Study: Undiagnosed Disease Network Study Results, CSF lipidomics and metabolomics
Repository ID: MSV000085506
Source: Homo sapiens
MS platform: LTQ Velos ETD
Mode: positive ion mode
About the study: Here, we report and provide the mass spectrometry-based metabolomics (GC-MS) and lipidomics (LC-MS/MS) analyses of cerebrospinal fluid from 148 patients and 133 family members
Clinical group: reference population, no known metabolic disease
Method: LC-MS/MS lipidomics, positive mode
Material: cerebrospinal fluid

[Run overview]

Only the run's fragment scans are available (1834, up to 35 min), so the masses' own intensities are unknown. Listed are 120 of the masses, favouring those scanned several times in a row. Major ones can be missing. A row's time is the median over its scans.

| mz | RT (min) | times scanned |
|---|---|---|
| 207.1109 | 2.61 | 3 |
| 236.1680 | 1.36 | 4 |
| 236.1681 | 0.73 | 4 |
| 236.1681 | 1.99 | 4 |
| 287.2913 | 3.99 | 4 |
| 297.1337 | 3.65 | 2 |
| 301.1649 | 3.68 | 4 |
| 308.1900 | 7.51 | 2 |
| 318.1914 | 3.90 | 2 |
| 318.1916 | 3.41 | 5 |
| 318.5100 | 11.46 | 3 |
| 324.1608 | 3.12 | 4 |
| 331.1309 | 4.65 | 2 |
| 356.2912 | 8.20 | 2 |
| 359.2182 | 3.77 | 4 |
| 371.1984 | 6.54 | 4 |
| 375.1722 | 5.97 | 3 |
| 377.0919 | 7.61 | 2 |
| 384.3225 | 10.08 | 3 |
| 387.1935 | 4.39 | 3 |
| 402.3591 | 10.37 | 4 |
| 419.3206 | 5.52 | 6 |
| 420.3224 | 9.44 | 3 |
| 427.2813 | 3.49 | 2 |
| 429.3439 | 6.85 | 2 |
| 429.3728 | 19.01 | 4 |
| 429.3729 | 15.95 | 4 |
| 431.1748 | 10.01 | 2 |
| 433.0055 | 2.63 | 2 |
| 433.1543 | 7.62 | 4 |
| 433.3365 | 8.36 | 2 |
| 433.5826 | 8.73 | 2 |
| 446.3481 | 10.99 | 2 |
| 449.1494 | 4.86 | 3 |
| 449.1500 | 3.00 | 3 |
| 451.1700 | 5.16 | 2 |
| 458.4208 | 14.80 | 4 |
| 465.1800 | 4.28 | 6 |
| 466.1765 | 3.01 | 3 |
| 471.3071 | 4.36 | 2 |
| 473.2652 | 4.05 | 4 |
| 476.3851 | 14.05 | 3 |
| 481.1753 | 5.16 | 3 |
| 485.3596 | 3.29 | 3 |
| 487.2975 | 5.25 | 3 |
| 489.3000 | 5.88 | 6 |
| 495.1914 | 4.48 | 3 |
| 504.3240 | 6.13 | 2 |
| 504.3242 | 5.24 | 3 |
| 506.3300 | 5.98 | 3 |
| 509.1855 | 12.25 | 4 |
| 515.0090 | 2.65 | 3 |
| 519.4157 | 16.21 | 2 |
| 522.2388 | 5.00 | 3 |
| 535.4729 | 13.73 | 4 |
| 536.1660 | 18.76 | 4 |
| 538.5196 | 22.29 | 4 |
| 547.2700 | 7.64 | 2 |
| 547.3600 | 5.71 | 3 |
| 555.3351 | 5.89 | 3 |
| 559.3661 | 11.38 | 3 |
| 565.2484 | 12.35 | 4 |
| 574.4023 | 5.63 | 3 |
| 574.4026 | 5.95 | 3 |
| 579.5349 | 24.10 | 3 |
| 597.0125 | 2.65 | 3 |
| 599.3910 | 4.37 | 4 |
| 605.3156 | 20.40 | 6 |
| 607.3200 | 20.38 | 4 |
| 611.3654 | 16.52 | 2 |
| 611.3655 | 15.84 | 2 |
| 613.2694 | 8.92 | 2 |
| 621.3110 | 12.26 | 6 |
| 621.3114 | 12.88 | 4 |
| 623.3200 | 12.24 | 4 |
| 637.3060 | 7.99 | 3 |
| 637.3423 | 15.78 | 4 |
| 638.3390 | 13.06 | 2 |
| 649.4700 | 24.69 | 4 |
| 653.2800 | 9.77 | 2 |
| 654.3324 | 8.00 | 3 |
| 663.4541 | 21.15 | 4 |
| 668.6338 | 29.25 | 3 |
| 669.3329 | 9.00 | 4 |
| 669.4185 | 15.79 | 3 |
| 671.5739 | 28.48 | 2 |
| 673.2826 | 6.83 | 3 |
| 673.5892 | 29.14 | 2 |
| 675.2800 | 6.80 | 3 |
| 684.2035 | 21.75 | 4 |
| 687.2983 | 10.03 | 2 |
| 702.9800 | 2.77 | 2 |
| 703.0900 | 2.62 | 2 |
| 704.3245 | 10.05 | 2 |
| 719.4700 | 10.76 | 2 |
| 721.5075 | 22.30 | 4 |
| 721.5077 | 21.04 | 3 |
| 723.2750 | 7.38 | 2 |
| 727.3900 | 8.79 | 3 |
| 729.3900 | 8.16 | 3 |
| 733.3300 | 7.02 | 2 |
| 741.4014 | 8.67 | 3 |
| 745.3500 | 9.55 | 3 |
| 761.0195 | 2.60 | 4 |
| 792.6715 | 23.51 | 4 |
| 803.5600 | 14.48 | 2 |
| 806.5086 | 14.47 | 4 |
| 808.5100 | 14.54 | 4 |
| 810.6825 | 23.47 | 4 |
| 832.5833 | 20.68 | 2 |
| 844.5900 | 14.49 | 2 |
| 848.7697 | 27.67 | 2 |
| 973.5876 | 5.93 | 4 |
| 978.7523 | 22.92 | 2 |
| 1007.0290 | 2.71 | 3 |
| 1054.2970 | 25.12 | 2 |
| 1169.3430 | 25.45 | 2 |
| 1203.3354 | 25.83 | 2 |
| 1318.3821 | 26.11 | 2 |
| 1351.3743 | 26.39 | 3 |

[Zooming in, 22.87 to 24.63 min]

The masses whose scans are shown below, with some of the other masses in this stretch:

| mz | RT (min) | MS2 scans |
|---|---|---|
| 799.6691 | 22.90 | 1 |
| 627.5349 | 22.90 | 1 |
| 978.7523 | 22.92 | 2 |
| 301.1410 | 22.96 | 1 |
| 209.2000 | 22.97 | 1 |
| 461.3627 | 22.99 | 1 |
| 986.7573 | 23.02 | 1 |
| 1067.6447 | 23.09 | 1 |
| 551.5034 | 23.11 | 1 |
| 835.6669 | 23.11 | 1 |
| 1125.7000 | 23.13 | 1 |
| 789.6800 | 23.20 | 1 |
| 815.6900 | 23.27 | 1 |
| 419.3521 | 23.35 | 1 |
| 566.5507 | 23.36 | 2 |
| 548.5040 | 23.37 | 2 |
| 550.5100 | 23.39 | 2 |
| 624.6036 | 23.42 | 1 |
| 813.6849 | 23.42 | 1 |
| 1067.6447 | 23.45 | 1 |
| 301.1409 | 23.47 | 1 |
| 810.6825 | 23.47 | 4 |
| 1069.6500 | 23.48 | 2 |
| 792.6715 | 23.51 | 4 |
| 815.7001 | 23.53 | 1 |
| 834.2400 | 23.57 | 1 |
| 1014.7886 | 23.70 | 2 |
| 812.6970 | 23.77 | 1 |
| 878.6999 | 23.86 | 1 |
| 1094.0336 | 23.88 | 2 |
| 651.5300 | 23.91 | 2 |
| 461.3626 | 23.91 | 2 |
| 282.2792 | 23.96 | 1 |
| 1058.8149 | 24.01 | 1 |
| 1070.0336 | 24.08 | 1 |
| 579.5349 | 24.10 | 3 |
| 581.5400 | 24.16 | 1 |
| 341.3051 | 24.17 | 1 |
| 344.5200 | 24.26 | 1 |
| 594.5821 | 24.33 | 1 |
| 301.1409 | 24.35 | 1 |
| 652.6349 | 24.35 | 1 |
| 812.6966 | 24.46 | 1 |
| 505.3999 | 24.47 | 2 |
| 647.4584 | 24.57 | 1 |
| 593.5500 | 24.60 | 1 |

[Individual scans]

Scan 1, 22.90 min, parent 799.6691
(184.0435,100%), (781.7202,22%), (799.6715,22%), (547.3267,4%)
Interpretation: [M+H]+ of SM 41:2;O2, C46H91N2O6P. A better scan would help confirm this. Confidence 0.90.

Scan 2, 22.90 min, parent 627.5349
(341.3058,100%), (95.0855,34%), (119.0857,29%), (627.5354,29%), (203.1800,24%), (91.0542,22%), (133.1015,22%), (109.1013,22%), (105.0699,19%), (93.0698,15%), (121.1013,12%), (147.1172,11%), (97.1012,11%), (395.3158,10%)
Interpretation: Best ion formula, uncertain: C41H71O4+.
Fragment ions: 627.5354 C41H71O4+ precursor; 395.3158 C24H43O4+; 341.3058 C21H41O3+; 203.1800 C15H23+; 147.1172 C11H15+; 133.1015 C10H13+; 121.1013 C9H13+; 119.0857 C9H11+; 109.1013 C8H13+; 105.0699 C8H9+; 97.1012 C7H13+; 95.0855 C7H11+; 93.0698 C7H9+; 91.0542 C7H7+

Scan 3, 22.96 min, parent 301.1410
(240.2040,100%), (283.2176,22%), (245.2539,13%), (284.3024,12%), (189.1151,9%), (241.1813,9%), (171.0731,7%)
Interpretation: Ion formula C16H22NaO4+; adduct and structure open. This ion alone may not settle the call.

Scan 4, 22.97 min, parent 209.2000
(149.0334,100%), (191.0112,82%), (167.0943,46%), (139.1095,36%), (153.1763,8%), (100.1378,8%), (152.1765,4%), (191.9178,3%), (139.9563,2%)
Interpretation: Reads as siloxane background ion. A better scan would help confirm this. Confidence 0.93.

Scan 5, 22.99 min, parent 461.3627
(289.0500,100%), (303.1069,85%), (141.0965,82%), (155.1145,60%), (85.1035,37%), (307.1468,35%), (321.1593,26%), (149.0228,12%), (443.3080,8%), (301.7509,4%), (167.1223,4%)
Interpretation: Ion formula C29H49O4+; adduct and structure open. A better scan would help confirm this. Much of the strong signal is not assigned to this ion.

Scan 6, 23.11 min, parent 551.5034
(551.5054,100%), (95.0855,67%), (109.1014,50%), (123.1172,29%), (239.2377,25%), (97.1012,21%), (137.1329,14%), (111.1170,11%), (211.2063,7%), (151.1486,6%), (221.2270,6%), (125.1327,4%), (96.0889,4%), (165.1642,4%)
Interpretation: Ion formula C35H67O4+; adduct and structure open. Confidence 1.00. Likely class: Glycerolipids.
Fragment ions: 551.5054 C35H67O4+ precursor; 239.2377 C16H31O+; 221.2270 C16H29+; 211.2063 C14H27O+; 165.1642 C12H21+; 151.1486 C11H19+; 137.1329 C10H17+; 125.1327 C9H17+; 123.1172 C9H15+; 111.1170 C8H15+; 109.1014 C8H13+; 97.1012 C7H13+; 95.0855 C7H11+

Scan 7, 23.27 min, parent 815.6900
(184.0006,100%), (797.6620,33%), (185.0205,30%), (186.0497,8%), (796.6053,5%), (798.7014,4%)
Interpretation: Best ion formula, uncertain: C47H94N2O6P+. The selected precursor is its M+2 isotope peak. Confidence 0.52.

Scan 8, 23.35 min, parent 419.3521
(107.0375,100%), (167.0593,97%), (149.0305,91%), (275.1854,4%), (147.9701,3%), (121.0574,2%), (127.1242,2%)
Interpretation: Best ion formula, uncertain: C27H47O3+. A better scan would help confirm this. Much of the strong signal is not assigned to this ion.

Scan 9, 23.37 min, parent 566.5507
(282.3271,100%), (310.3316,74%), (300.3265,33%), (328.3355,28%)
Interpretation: Best ion formula, uncertain: C36H72NO3+.

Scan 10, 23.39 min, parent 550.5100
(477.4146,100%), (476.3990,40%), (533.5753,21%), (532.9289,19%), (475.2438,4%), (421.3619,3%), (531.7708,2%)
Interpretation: Best ion formula, uncertain: C35H66NO3+. The selected precursor is its M+2 isotope peak.

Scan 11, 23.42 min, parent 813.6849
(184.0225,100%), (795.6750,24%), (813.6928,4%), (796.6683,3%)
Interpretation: Best ion formula, uncertain: C47H94N2O6P+. This ion alone may not settle the call.

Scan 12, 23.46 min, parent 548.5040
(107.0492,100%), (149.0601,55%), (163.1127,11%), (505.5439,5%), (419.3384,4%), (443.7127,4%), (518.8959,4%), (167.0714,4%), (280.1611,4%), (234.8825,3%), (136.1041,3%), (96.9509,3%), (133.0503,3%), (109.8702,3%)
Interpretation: [M+NH4]+ of C35H62O3; probably Irganox 1076, CCCCCCCCCCCCCCCCCCOC(=O)CCc1cc(C(C)(C)C)c(O)c(C(C)(C)C)c1 or a near isomer. Confidence 0.79.
Fragment ions: 163.1127 C11H15O+; 149.0601 C9H9O2+; 107.0492 C7H7O+

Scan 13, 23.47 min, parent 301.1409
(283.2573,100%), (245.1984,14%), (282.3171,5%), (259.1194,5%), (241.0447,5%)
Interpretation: Best ion formula, uncertain: C16H22NaO4+.

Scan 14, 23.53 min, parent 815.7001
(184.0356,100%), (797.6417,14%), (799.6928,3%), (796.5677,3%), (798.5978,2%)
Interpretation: Best ion formula, uncertain: C47H96N2O6P+.

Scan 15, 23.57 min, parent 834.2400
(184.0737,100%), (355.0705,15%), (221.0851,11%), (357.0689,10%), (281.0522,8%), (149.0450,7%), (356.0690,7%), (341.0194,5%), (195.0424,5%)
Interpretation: Reads as siloxane background ion. A better scan would help confirm this. Confidence 0.93.

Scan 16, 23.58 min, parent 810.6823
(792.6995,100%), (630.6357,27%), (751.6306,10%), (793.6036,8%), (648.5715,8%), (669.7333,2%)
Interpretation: Best ion formula, uncertain: C48H92NO8+. A better scan would help confirm this. Much of the strong signal is not assigned to this ion.

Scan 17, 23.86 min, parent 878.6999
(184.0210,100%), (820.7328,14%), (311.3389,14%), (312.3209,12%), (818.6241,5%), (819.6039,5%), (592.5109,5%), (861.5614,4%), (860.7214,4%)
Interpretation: Best ion formula, uncertain: C52H97NO7P+. A better scan would help confirm this. Much of the strong signal is not assigned to this ion.

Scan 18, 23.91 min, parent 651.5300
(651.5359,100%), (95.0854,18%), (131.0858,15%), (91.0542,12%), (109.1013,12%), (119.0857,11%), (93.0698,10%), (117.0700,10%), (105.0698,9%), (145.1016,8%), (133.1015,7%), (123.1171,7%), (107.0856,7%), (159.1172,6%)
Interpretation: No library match. Tentative formulas, best first: C38H71N2O6+ 0.27. Small ions: 159.1172 C12H15+, 145.1016 C11H13+, 133.1015 C10H13+, 131.0858 C10H11+, 123.1171 C9H15+, 119.0857 C9H11+, 117.0700 C9H9+, 109.1013 C8H13+, 107.0856 C8H11+, 105.0698 C8H9+, 95.0854 C7H11+, 93.0698 C7H9+, 91.0542 C7H7+. Commonly read as 91.0542 (benzyl or tropylium), though other structures fit.

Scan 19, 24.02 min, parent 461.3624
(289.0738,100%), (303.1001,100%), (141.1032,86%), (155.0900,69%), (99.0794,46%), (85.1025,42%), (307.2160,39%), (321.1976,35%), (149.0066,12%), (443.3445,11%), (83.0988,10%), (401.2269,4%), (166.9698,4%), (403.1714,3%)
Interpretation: Best ion formula, uncertain: C29H49O4+. A better scan would help confirm this. Much of the strong signal is not assigned to this ion.

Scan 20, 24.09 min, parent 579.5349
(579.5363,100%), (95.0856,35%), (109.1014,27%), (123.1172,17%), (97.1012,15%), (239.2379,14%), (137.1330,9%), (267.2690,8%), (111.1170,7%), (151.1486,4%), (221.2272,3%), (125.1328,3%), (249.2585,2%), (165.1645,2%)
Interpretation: Best ion formula, uncertain: C37H71O4+.
Fragment ions: 579.5363 C37H71O4+ precursor; 267.2690 C18H35O+; 249.2585 C18H33+; 239.2379 C16H31O+; 221.2272 C16H29+; 165.1645 C12H21+; 151.1486 C11H19+; 137.1330 C10H17+; 125.1328 C9H17+; 123.1172 C9H15+; 111.1170 C8H15+; 109.1014 C8H13+; 97.1012 C7H13+; 95.0856 C7H11+

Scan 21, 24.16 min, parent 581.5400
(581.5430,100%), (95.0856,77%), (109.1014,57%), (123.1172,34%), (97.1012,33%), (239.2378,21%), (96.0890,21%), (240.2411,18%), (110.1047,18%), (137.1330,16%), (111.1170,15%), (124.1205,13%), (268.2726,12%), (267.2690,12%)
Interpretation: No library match. Tentative formulas, best first: C39H69N2O+ 0.11. Small ions: 137.1330 C10H17+, 123.1172 C9H15+, 111.1170 C8H15+, 109.1014 C8H13+, 97.1012 C7H13+, 95.0856 C7H11+.

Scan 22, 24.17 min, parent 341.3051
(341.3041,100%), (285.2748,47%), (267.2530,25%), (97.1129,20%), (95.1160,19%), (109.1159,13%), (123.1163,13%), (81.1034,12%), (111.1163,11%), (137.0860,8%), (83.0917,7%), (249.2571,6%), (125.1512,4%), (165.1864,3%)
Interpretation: Best ion formula, uncertain: C21H41O3+. Much of the strong signal is not assigned to this ion.

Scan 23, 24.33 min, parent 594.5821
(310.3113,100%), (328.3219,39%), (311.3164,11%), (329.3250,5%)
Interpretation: Ion C38H76NO3+, likely [M+H]+ of C38H75NO3; structure open. Confidence 0.99.
Fragment ions: 328.3219 C20H42NO2+; 310.3113 C20H40NO+
Possible structures for C38H75NO3 [M+H]+ (probability): 2-(octadecanoylamino)ethyl octadecanoate, CCCCCCCCCCCCCCCCCC(=O)NCCOC(=O)CCCCCCCCCCCCCCCCC (18%); N-(2-hydroxyethyl)-N-octadecanoyloctadecanamide, CCCCCCCCCCCCCCCCCC(=O)N(CCO)C(=O)CCCCCCCCCCCCCCCCC (3%); none of these (79%)

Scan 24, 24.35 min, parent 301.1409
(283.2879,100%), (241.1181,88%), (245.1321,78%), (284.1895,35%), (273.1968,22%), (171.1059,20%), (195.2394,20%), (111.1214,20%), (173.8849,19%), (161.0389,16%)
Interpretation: Best ion formula, uncertain: C16H22NaO4+. A better scan would help confirm this.

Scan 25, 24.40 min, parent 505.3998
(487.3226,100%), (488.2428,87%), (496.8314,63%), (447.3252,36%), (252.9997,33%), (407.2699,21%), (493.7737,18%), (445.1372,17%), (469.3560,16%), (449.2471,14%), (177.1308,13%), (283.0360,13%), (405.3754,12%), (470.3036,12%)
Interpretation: Best ion formula, uncertain: C30H53N2O4+. A better scan would help confirm this.

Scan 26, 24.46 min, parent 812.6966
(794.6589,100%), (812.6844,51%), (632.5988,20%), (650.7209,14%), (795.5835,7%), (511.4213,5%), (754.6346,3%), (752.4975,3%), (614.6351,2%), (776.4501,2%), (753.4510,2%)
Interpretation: Best ion formula, uncertain: C48H94NO8+. A better scan would help confirm this.

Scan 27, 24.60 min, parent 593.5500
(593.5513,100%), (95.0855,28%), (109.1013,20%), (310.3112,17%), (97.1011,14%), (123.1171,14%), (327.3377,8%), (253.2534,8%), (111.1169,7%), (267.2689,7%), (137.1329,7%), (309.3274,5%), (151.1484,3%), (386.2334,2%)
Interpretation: Best ion formula, uncertain: C38H73O4+.
Fragment ions: 593.5513 C38H73O4+ precursor; 267.2689 C18H35O+; 253.2534 C17H33O+; 151.1484 C11H19+; 137.1329 C10H17+; 123.1171 C9H15+; 111.1169 C8H15+; 109.1013 C8H13+; 97.1011 C7H13+; 95.0855 C7H11+

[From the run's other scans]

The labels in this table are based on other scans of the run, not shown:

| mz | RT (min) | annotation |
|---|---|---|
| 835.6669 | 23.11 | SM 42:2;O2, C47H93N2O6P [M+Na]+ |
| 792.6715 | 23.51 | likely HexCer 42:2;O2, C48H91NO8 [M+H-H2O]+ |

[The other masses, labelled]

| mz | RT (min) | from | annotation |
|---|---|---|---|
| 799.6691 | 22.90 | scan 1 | likely SM 41:2;O2, C46H91N2O6P [M+H]+ |
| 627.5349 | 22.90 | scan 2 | tentatively C41H71O4+ |
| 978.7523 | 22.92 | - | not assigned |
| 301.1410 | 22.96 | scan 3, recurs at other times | probably C16H22NaO4+ (perhaps background, or a peak's tail) |
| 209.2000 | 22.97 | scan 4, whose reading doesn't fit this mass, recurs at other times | not assigned (perhaps background, or a peak's tail) |
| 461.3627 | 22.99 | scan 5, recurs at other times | probably C29H49O4+ (the spectrum may be mixed) (perhaps background, or a peak's tail) |
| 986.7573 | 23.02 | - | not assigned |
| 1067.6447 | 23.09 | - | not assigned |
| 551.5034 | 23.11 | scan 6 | C35H67O4+ |
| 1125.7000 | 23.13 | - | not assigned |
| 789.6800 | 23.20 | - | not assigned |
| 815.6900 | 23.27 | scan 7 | perhaps an isotope peak of C47H94N2O6P+ |
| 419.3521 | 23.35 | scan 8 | tentatively C27H47O3+ (the spectrum may be mixed) |
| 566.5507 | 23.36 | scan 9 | tentatively C36H72NO3+ |
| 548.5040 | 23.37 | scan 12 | likely Irganox 1076 or an isomer, C35H62O3 [M+NH4]+, usually a lab contaminant |
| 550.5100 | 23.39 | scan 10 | perhaps an isotope peak of C35H66NO3+ |
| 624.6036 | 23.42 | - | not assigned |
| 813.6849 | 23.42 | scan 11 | tentatively C47H94N2O6P+ |
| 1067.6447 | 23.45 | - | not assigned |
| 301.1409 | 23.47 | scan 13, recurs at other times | tentatively C16H22NaO4+ (perhaps background, or a peak's tail) |
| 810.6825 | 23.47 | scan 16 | tentatively C48H92NO8+ (the spectrum may be mixed) |
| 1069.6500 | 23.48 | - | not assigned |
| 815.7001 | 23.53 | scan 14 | tentatively C47H96N2O6P+ |
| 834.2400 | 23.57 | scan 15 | probably a siloxane background ion |
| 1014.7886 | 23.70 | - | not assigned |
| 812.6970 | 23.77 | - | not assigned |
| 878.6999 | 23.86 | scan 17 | tentatively C52H97NO7P+ (the spectrum may be mixed) |
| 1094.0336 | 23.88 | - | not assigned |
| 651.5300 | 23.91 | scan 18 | not assigned |
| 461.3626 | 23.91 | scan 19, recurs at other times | tentatively C29H49O4+ (the spectrum may be mixed) (perhaps background, or a peak's tail) |
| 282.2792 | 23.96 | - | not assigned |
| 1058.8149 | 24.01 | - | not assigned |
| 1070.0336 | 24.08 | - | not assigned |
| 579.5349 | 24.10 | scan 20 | tentatively C37H71O4+ |
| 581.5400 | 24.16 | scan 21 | not assigned |
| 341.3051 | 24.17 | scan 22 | tentatively C21H41O3+ (the spectrum may be mixed) |
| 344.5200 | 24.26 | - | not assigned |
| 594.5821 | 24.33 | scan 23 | probably C38H75NO3 [M+H]+ |
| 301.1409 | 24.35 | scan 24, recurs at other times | tentatively C16H22NaO4+ (perhaps background, or a peak's tail) |
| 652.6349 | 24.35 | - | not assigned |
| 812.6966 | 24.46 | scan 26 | tentatively C48H94NO8+ |
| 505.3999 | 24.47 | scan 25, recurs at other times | tentatively C30H53N2O4+ (perhaps background, or a peak's tail) |
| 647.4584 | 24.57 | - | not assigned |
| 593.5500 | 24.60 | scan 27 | tentatively C38H73O4+ |